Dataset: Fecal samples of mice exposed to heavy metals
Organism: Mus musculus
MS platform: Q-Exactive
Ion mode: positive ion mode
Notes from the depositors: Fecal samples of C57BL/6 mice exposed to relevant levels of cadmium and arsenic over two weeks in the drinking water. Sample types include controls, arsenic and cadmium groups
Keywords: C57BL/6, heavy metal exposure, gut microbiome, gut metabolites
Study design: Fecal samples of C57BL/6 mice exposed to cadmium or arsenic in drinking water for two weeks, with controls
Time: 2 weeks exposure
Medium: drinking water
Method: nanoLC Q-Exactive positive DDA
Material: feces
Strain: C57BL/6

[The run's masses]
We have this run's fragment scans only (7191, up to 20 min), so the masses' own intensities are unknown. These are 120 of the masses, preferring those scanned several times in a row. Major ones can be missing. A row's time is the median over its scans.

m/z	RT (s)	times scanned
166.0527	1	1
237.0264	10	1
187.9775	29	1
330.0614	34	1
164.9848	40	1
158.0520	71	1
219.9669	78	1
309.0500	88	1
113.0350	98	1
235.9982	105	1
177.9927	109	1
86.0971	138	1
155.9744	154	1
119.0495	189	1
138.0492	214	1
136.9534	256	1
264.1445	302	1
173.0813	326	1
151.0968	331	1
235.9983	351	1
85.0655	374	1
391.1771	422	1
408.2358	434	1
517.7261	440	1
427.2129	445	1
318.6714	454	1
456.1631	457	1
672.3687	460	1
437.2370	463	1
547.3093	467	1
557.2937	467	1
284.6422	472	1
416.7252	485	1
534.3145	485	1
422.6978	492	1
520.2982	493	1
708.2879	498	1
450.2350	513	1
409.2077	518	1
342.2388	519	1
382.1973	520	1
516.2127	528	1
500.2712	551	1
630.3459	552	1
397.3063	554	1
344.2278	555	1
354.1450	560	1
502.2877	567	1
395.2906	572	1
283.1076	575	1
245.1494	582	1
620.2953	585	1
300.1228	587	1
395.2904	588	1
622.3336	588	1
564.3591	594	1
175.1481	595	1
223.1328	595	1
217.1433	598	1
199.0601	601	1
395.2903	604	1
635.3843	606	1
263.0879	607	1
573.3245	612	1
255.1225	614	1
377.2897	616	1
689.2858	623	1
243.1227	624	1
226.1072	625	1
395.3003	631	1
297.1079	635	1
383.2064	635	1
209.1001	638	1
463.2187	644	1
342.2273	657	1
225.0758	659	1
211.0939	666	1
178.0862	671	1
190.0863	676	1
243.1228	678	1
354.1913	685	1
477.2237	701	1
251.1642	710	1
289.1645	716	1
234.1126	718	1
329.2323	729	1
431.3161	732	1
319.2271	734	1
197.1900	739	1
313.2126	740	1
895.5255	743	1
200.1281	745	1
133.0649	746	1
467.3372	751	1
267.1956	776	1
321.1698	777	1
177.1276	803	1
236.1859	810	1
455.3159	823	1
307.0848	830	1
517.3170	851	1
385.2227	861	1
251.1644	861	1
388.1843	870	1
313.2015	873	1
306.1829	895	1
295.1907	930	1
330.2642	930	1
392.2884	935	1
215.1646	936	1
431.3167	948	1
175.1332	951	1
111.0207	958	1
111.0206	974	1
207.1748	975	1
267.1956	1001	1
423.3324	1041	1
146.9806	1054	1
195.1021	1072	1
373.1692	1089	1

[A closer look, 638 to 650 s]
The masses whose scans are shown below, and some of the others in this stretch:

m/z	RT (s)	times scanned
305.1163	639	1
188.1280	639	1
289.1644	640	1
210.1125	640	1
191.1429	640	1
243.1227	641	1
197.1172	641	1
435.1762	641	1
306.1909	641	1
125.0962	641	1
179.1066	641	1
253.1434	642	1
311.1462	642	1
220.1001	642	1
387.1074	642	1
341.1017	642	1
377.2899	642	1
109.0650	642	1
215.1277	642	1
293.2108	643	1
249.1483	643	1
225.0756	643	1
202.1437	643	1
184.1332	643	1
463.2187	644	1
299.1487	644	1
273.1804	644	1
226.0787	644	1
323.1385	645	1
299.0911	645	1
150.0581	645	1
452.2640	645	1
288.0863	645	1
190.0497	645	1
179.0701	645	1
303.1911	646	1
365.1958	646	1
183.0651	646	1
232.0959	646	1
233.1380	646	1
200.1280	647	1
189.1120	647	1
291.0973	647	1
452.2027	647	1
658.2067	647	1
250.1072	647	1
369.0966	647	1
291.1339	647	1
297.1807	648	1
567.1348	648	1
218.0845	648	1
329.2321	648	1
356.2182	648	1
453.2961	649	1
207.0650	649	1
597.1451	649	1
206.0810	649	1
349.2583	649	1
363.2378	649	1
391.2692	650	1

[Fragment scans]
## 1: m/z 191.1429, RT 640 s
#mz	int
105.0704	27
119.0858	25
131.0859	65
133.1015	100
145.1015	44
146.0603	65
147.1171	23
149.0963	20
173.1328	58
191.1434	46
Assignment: Ion formula C13H19O+; adduct and structure open. Confidence 0.97.
Annotated peaks:
- 191.1434 precursor
- 173.1328 C13H17+
- 149.0963 C10H13O+
- 147.1171 C11H15+
- 145.1015 C11H13+
- 133.1015 C10H13+
- 131.0859 C10H11+
- 119.0858 C9H11+
- 105.0704 C8H9+

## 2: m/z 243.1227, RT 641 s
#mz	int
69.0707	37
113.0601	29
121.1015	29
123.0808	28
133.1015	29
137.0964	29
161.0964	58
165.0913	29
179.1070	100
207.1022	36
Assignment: Ion C12H19O5+, likely [M+H]+ of C12H18O5; structure open. Confidence 0.83.
Annotated peaks:
- 207.1022 C12H15O3+
- 179.1070 C11H15O2+
- 165.0913 C10H13O2+
- 161.0964 C11H13O+
- 137.0964 C9H13O+
- 133.1015 C10H13+
- 123.0808 C8H11O+
- 121.1015 C9H13+
- 113.0601 C6H9O2+
- 69.0707 C5H9+

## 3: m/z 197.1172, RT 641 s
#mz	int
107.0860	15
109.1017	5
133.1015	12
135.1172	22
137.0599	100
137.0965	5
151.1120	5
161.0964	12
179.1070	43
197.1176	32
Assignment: Ion formula C11H17O3+; adduct and structure open. Confidence 1.00.
Annotated peaks:
- 197.1176 precursor
- 179.1070 C11H15O2+
- 161.0964 C11H13O+
- 151.1120 C10H15O+
- 137.0965 C9H13O+
- 137.0599 C8H9O2+
- 135.1172 C10H15+
- 133.1015 C10H13+
- 109.1017 C8H13+
- 107.0860 C8H11+

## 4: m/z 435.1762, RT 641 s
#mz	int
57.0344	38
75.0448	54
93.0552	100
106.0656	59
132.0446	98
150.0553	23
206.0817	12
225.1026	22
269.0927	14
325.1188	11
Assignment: Ion C21H27N2O8+, likely [M+H]+ of C21H26N2O8; structure open. Confidence 0.93. Class: Benzene and substituted derivatives.
Candidates for C21H26N2O8 [M+H]+, with the chance of each:
- O=C(Nc1ccc(Cc2ccc(NC(=O)OC(CO)CO)cc2)cc1)OC(CO)CO, p=0.10
- O=C(Nc1ccc(Cc2ccc(NC(=O)OCC(O)CO)cc2)cc1)OCC(O)CO (in silico), p=0.09
- not listed, p=0.81
Annotated peaks:
- 325.1188 C18H17N2O4+
- 269.0927 C15H13N2O3+
- 225.1026 C14H13N2O+
- 206.0817 C11H12NO3+
- 150.0553 C8H8NO2+
- 132.0446 C8H6NO+
- 106.0656 C7H8N+
- 93.0552 C3H9O3+
- 75.0448 C3H7O2+
- 57.0344 C3H5O+

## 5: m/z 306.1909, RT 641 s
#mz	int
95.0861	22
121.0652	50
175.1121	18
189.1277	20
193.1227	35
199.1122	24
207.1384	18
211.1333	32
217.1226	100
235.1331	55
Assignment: Ion C14H28NO6+, likely [M+NH4]+ of C14H24O6; structure open. Confidence 0.98.
Candidates for C14H24O6 [M+NH4]+, with the chance of each:
- 3,10-dihydroxy-4,9-dimethyldodec-6-enedioic acid, CC(CC=CCC(C)C(O)CC(=O)O)C(O)CC(=O)O, p=0.29
- not listed, p=0.71
Annotated peaks:
- 235.1331 C14H19O3+
- 217.1226 C14H17O2+
- 211.1333 C12H19O3+
- 207.1384 C13H19O2+
- 193.1227 C12H17O2+
- 189.1277 C13H17O+
- 175.1121 C12H15O+
- 121.0652 C8H9O+
- 95.0861 C7H11+

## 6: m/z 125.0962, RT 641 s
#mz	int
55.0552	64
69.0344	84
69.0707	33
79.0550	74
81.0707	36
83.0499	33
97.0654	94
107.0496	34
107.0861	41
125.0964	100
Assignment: Ion formula C8H13O+; adduct and structure open. Confidence 1.00.
Annotated peaks:
- 125.0964 precursor
- 107.0861 C8H11+
- 97.0654 C6H9O+
- 83.0499 C5H7O+
- 81.0707 C6H9+
- 79.0550 C6H7+
- 69.0707 C5H9+
- 69.0344 C4H5O+
- 55.0552 C4H7+

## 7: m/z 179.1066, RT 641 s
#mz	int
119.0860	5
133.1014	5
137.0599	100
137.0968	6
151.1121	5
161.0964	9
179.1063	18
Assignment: Level 3: related to the [M+H]+ ion of 2-Methyl-5-(prop-1-en-2-yl)cyclohex-3-enone, C=C(C)C1C=CC(C)C(=O)C1, with +CO (+27.9949 Da). That gives C11H14O2 ([M+H]+). The link is tentative.
Annotated peaks:
- 179.1063 precursor
- 161.0964 C11H13O+
- 151.1121 C10H15O+
- 137.0968 C9H13O+
- 137.0599 C8H9O2+
- 133.1014 C10H13+

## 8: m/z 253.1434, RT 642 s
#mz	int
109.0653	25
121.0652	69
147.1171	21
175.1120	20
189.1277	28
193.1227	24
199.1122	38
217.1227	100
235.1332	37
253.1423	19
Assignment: Ion formula C14H21O4+; adduct and structure open. Confidence 1.00.
Annotated peaks:
- 253.1423 precursor
- 235.1332 C14H19O3+
- 217.1227 C14H17O2+
- 199.1122 C14H15O+
- 193.1227 C12H17O2+
- 189.1277 C13H17O+
- 175.1120 C12H15O+
- 147.1171 C11H15+
- 121.0652 C8H9O+
- 109.0653 C7H9O+

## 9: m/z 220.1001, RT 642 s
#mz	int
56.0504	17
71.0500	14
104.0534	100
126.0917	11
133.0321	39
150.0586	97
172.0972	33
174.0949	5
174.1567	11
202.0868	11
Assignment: Putatively Met-C4:0 (C9H17NO3S, [M+H]+): CCCC(=O)NC(CCSC)C(=O)O.
Annotated peaks:
- 174.0949 C8H16NOS+
- 172.0972 C8H14NO3+
- 150.0586 C5H12NO2S+ (piece *NC(CCSC)C(=O)O)
- 133.0321 C5H9O2S+ (piece *C(CCSC)C(=O)O)
- 126.0917 C7H12NO+
- 104.0534 C4H10NS+
- 71.0500 C4H7O+ (piece *C(=O)CCC)
- 56.0504 C3H6N+

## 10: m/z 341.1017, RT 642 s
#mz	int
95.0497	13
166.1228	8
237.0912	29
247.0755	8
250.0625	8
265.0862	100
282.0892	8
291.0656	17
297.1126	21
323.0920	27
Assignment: Ion C19H17O6+, likely [M+H]+ of C19H16O6; structure open. Confidence 0.92.
Annotated peaks:
- 323.0920 C19H15O5+
- 297.1126 C18H17O4+
- 291.0656 C18H11O4+
- 265.0862 C17H13O3+
- 247.0755 C17H11O2+
- 237.0912 C16H13O2+
- 95.0497 C6H7O+

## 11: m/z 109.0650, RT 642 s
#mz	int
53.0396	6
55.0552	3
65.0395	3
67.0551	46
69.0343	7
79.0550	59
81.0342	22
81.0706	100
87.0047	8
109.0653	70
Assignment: Ion formula C7H9O+; adduct and structure open. Confidence 1.00.
Annotated peaks:
- 109.0653 precursor
- 81.0706 C6H9+
- 81.0342 C5H5O+
- 79.0550 C6H7+
- 69.0343 C4H5O+
- 67.0551 C5H7+
- 53.0396 C4H5+

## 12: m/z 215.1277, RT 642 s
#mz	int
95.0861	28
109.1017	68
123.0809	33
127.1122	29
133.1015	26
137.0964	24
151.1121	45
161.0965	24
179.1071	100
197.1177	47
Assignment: Ion formula C11H19O4+; adduct and structure open. Confidence 0.94.
Annotated peaks:
- 197.1177 C11H17O3+
- 179.1071 C11H15O2+
- 161.0965 C11H13O+
- 151.1121 C10H15O+
- 137.0964 C9H13O+
- 133.1015 C10H13+
- 127.1122 C8H15O+
- 123.0809 C8H11O+
- 109.1017 C8H13+
- 95.0861 C7H11+

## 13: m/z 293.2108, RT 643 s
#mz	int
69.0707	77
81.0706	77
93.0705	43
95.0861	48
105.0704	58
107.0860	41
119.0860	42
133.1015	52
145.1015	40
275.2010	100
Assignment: Ion formula C18H29O3+; adduct and structure open. Confidence 1.00. Class: Fatty Acyls.
Annotated peaks:
- 275.2010 C18H27O2+
- 145.1015 C11H13+
- 133.1015 C10H13+
- 119.0860 C9H11+
- 107.0860 C8H11+
- 105.0704 C8H9+
- 95.0861 C7H11+
- 93.0705 C7H9+
- 81.0706 C6H9+
- 69.0707 C5H9+

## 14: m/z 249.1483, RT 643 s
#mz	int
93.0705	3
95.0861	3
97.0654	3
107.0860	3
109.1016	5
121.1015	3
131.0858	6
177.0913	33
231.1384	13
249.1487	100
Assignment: Ion formula C15H21O3+; adduct and structure open. Confidence 1.00.
Annotated peaks:
- 249.1487 precursor
- 231.1384 C15H19O2+
- 177.0913 C11H13O2+
- 131.0858 C10H11+
- 121.1015 C9H13+
- 109.1016 C8H13+
- 107.0860 C8H11+
- 97.0654 C6H9O+
- 95.0861 C7H11+
- 93.0705 C7H9+

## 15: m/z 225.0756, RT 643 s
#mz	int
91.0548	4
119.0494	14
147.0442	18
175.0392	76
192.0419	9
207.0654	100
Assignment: [M+H]+ of Sinapic acid (C11H12O5); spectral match. COc1cc(C=CC(=O)O)cc(OC)c1O. (Phenylpropanoids and polyketides > Cinnamic acids and derivatives).
Annotated peaks:
- 207.0654 C11H11O4+
- 175.0392 C10H7O3+
- 147.0442 C9H7O2+ coumaroyl acylium
- 119.0494 C8H7O+
- 91.0548 C7H7+ benzyl/tropylium

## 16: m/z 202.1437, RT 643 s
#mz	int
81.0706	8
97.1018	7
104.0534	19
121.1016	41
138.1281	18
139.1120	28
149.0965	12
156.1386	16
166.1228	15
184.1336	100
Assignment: Tentatively 10-amino-10-oxodecanoic acid, NC(=O)CCCCCCCCC(=O)O (C10H19NO3, [M+H]+). Confidence 0.61. Class: Fatty Acyls.
Candidates for C10H19NO3 [M+H]+, with the chance of each:
- 10-amino-10-oxodecanoic acid, NC(=O)CCCCCCCCC(=O)O, p=0.61
- 8-amino-3,6-dimethyl-8-oxooctanoic acid, CC(CCC(C)CC(=O)O)CC(N)=O, p=0.08
- not listed, p=0.31
Annotated peaks:
- 184.1336 C10H18NO2+
- 166.1228 C10H16NO+
- 156.1386 C9H18NO+
- 149.0965 C10H13O+
- 139.1120 C9H15O+
- 138.1281 C9H16N+
- 121.1016 C9H13+
- 97.1018 C7H13+
- 81.0706 C6H9+

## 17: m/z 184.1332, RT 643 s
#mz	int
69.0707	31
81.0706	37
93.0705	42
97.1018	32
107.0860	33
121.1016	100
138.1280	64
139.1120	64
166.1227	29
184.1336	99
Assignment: Elutes with scan 16, and together they fit one molecule, C10H19NO3, as [M+H]+ there and [M+H-H2O]+ here. The ion is then C10H18NO2+.
Annotated peaks:
- 184.1336 precursor
- 166.1227 C10H16NO+
- 139.1120 C9H15O+
- 138.1280 C9H16N+
- 121.1016 C9H13+
- 107.0860 C8H11+
- 97.1018 C7H13+
- 93.0705 C7H9+
- 81.0706 C6H9+
- 69.0707 C5H9+

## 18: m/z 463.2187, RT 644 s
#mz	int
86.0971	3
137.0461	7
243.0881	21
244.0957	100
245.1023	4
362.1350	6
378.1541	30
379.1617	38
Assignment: Candidate ion formulas, none certain: C22H31N4O7+ 0.19. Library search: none.

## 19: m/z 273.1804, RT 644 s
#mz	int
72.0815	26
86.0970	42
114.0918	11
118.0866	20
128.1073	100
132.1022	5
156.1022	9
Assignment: Ion C13H25N2O4+, likely [M+H]+ of C13H24N2O4; structure open. Confidence 0.99. Class: Carboxylic acids and derivatives.
Candidates for C13H24N2O4 [M+H]+, with the chance of each:
- CC(=O)NC(CC(C)C)C(=O)NC(C(=O)O)C(C)C, p=0.05
- CCC(C)C(NC(C)=O)C(=O)NC(C(=O)O)C(C)C (in silico), p=0.05
- CC(=O)NC(C(=O)NC(CC(C)C)C(=O)O)C(C)C, p=0.04
- not listed, p=0.86
Annotated peaks:
- 156.1022 C8H14NO2+
- 132.1022 C6H14NO2+
- 128.1073 C7H14NO+
- 118.0866 C5H12NO2+
- 114.0918 C6H12NO+
- 86.0970 C5H12N+
- 72.0815 C4H10N+

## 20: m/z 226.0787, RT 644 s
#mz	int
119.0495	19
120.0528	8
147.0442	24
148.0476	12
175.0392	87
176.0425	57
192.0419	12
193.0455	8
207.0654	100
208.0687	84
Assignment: Likely Sinapic acid, COc1cc(C=CC(=O)O)cc(OC)c1O (C11H12O5, [M+H]+). Confidence 0.80. Class: Cinnamic acids and derivatives. The selected precursor is its M+1 isotope peak.

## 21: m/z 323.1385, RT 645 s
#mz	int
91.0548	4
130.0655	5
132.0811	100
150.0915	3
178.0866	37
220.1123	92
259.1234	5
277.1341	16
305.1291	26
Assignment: Ion C19H19N2O3+, likely [M+H]+ of C19H18N2O3; structure open. Confidence 0.91.
Candidates for C19H18N2O3 [M+H]+, with the chance of each:
- O=C(CNC(Cc1ccccc1)C(=O)O)c1c[nH]c2ccccc12 (in silico), p=0.19
- not listed, p=0.81
Annotated peaks:
- 305.1291 C19H17N2O2+
- 277.1341 C18H17N2O+
- 259.1234 C18H15N2+
- 220.1123 C16H14N+
- 178.0866 C10H12NO2+
- 132.0811 C9H10N+
- 130.0655 C9H8N+
- 91.0548 C7H7+

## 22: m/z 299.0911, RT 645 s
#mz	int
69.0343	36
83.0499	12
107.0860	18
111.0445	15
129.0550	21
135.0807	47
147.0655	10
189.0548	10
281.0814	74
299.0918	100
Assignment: Ion formula probably C17H15O5+. Confidence 0.81.
Annotated peaks:
- 299.0918 precursor
- 281.0814 C17H13O4+
- 189.0548 C11H9O3+
- 135.0807 C9H11O+
- 129.0550 C6H9O3+
- 111.0445 C6H7O2+
- 83.0499 C5H7O+
- 69.0343 C4H5O+

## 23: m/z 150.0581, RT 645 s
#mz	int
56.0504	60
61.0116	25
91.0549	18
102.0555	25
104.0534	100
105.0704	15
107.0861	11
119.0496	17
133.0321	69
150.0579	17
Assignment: Ion formula C5H12NO2S+; adduct and structure open. Confidence 1.00. Class: Carboxylic acids and derivatives. Possibly formed in the source.
Annotated peaks:
- 150.0579 precursor
- 133.0321 C5H9O2S+
- 104.0534 C4H10NS+
- 102.0555 C4H8NO2+
- 61.0116 C2H5S+
- 56.0504 C3H6N+

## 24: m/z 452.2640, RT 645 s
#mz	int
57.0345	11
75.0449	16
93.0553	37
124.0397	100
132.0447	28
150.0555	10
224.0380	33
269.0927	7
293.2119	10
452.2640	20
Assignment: Low-mass fragments fit 93.0553 C3H9O3+, 75.0449 C3H7O2+, 57.0345 C3H5O+. No confident formula. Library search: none.

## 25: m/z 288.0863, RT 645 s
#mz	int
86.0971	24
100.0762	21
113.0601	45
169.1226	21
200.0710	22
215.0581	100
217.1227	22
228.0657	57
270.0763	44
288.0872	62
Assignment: Formula only (level 4): C15H13NO5, [M+H]+.
Annotated peaks:
- 288.0872 precursor
- 270.0763 C15H12NO4+
- 228.0657 C13H10NO3+
- 215.0581 C12H9NO3+•
- 200.0710 C12H10NO2+
- 113.0601 C6H9O2+

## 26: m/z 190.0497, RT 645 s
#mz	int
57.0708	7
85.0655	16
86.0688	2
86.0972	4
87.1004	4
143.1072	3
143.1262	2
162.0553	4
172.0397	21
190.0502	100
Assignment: Ion C10H8NO3+, likely [M+H]+ of C10H7NO3; structure open.

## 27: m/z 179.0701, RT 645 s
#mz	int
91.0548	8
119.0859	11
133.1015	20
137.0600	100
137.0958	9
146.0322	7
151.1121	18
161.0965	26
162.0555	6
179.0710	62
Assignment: Ion C10H11O3+, likely [M+H]+ of C10H10O3; structure open. Confidence 0.93.
Annotated peaks:
- 179.0710 precursor
- 137.0600 C8H9O2+
- 91.0548 C7H7+

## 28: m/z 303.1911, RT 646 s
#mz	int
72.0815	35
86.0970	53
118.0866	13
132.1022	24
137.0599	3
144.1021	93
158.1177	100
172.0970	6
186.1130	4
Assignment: Ion C14H27N2O5+, likely [M+H]+ of C14H26N2O5; structure open. Confidence 1.00.
Annotated peaks:
- 172.0970 C8H14NO3+
- 158.1177 C8H16NO2+
- 144.1021 C7H14NO2+
- 132.1022 C6H14NO2+
- 118.0866 C5H12NO2+
- 86.0970 C5H12N+
- 72.0815 C4H10N+

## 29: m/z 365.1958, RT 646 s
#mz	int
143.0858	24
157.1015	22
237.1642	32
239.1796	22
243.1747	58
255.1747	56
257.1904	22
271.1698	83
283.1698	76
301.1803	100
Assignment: Ion C20H29O6+, likely [M+H]+ of C20H28O6; structure open. Confidence 0.95.
Candidates for C20H28O6 [M+H]+, with the chance of each:
- gibberellin A44 diacid, C=C1CC23CC1(O)CCC2C1(CO)CCCC(C)(C(=O)O)C1C3C(=O)O, p=0.14
- not listed, p=0.86
Annotated peaks:
- 301.1803 C19H25O3+
- 283.1698 C19H23O2+
- 271.1698 C18H23O2+
- 257.1904 C18H25O+
- 255.1747 C18H23O+
- 243.1747 C17H23O+
- 239.1796 C18H23+
- 237.1642 C18H21+
- 157.1015 C12H13+
- 143.0858 C11H11+

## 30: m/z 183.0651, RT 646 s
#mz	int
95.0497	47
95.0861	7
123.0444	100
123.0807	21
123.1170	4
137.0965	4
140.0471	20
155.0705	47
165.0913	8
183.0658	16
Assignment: Ion C9H11O4+, likely [M+H]+ of C9H10O4; structure open. Confidence 0.96.
Candidates for C9H10O4 [M+H]+, with the chance of each:
- Syringaldehyde, COc1cc(C=O)cc(OC)c1O, p=0.28
- 5-hydroxy-2,4-dimethoxybenzaldehyde, COc1cc(OC)c(C=O)cc1O, p=0.03
- 4-hydroxy-2,5-dimethoxybenzaldehyde, COc1cc(C=O)c(OC)cc1O, p=0.03
- not listed, p=0.66
Annotated peaks:
- 183.0658 precursor
- 155.0705 C8H11O3+
- 140.0471 C7H8O3+•
- 123.0444 C7H7O2+
- 95.0861 C7H11+
- 95.0497 C6H7O+

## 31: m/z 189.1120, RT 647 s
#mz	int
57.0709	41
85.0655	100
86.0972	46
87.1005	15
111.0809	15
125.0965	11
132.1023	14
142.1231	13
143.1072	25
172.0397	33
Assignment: Precursor loses CH2O2 to 143.1072, CH2O2 + H2O to 125.0965, C5H8O4 to 57.0709. Low-mass fragments fit 143.1072 C8H15O2+, 111.0809 C7H11O+, 86.0972 C5H12N+, 85.0655 C5H9O+, 57.0709 C4H9+. No confident formula. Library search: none.

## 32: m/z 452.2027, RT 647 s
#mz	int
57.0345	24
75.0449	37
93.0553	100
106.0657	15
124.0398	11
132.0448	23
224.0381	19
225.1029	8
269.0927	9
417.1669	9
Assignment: Ion C21H30N3O8+, likely [M+NH4]+ of C21H26N2O8; structure open. Confidence 0.93. Class: Benzene and substituted derivatives.
Candidates for C21H26N2O8 [M+NH4]+, with the chance of each:
- O=C(Nc1ccc(Cc2ccc(NC(=O)OCC(O)CO)cc2)cc1)OCC(O)CO (in silico), p=0.21
- O=C(Nc1ccc(Cc2ccc(NC(=O)OC(CO)CO)cc2)cc1)OC(CO)CO, p=0.06
- not listed, p=0.73
Annotated peaks:
- 417.1669 C21H25N2O7+
- 225.1029 C14H13N2O+
- 132.0448 C8H6NO+
- 124.0398 C6H6NO2+
- 106.0657 C7H8N+
- 93.0553 C3H9O3+
- 75.0449 C3H7O2+
- 57.0345 C3H5O+

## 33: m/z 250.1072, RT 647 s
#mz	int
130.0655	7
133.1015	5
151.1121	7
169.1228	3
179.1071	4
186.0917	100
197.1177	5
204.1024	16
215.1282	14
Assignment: Ion formula probably C13H16NO4+. Confidence 0.71.
Annotated peaks:
- 204.1024 C12H14NO2+
- 186.0917 C12H12NO+
- 179.1071 C11H15O2+
- 151.1121 C10H15O+
- 133.1015 C10H13+
- 130.0655 C9H8N+

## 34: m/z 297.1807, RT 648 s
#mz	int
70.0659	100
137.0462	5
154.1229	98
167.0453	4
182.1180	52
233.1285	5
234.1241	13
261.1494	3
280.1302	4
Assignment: Ion C15H25N2O4+, likely [M+H]+ of C15H24N2O4; structure open. Confidence 0.93.
Annotated peaks:
- 233.1285 C13H17N2O2+
- 182.1180 C10H16NO2+
- 167.0453 C7H7N2O3+
- 154.1229 C9H16NO+
- 70.0659 C4H8N+

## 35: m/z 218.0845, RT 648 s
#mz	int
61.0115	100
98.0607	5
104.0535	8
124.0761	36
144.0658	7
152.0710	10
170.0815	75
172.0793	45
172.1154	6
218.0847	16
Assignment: Ion C9H16NO3S+, likely [M+H]+ of C9H15NO3S; structure open. Confidence 0.77.
Annotated peaks:
- 218.0847 precursor
- 172.0793 C8H14NOS+
- 170.0815 C8H12NO3+
- 152.0710 C8H10NO2+
- 144.0658 C6H10NO3+
- 124.0761 C7H10NO+
- 104.0535 C4H10NS+
- 98.0607 C5H8NO+
- 61.0115 C2H5S+

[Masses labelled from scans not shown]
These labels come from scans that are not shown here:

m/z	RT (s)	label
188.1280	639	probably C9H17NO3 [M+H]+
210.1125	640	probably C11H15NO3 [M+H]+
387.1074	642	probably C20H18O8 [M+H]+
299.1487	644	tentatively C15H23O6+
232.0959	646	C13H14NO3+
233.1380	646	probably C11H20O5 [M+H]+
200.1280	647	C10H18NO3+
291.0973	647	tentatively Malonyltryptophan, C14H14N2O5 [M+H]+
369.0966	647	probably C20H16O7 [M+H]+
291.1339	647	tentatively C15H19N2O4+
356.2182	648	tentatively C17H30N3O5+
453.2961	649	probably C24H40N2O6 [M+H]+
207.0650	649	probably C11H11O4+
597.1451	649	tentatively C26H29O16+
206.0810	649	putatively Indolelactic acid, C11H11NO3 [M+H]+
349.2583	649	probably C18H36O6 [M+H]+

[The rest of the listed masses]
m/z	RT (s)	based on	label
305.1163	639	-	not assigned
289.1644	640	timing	probably [M+H]+ of the molecule that gives 306.1909 (C14H24O6)
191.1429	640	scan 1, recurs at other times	C13H19O+ (perhaps background, or a peak's tail)
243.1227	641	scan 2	probably C12H18O5 [M+H]+
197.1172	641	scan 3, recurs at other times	C11H17O3+ (perhaps background, or a peak's tail)
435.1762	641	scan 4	probably C21H26N2O8 [M+H]+
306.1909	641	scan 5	probably C14H24O6 [M+NH4]+
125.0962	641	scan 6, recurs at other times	C8H13O+ (perhaps background, or a peak's tail)
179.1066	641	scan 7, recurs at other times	probably C11H14O2 [M+H]+ (perhaps background, or a peak's tail)
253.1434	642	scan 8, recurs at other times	C14H21O4+ (perhaps background, or a peak's tail)
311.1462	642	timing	probably [M+Na]+ of the molecule that gives 306.1909 (C14H24O6)
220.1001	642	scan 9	putatively Met-C4:0, C9H17NO3S [M+H]+
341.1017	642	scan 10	probably C19H16O6 [M+H]+
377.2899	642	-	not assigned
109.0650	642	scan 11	C7H9O+
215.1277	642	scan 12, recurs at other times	C11H19O4+ (perhaps background, or a peak's tail)
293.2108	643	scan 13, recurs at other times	C18H29O3+ (perhaps background, or a peak's tail)
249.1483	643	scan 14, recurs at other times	C15H21O3+ (perhaps background, or a peak's tail)
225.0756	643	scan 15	putatively Sinapic acid, C11H12O5 [M+H]+
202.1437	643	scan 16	tentatively 10-amino-10-oxodecanoic acid, C10H19NO3 [M+H]+
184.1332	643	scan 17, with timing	probably [M+H-H2O]+ of the molecule that gives 202.1437 (tentatively 10-amino-10-oxodecanoic acid)
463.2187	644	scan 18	not assigned
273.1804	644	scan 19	probably C13H24N2O4 [M+H]+
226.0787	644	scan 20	perhaps an isotope peak of C11H13O5+
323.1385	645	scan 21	probably C19H18N2O3 [M+H]+
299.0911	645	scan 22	tentatively C17H15O5+
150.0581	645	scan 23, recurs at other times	C5H12NO2S+ (perhaps background, or a peak's tail)
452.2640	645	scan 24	not assigned
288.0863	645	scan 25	probably C15H13NO5 [M+H]+
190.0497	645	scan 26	probably C10H7NO3 [M+H]+
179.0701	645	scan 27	probably C10H10O3 [M+H]+
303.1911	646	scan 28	probably C14H26N2O5 [M+H]+
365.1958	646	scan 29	probably C20H28O6 [M+H]+
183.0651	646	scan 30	probably C9H10O4 [M+H]+
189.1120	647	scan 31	not assigned
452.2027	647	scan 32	probably C21H26N2O8 [M+NH4]+
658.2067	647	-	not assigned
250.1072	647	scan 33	tentatively C13H16NO4+
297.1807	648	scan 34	probably C15H24N2O4 [M+H]+
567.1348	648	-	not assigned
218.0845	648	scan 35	probably C9H15NO3S [M+H]+
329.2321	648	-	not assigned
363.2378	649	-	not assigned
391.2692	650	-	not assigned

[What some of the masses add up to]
- At 641 s, 3 masses probably come from one molecule, C14H24O6: 306.1909 [M+NH4]+, 289.1644 [M+H]+ and 311.1462 [M+Na]+.
- At 643 s, 2 masses probably come from one molecule, tentatively 10-amino-10-oxodecanoic acid (C10H19NO3): 202.1437 [M+H]+ and 184.1332 [M+H-H2O]+.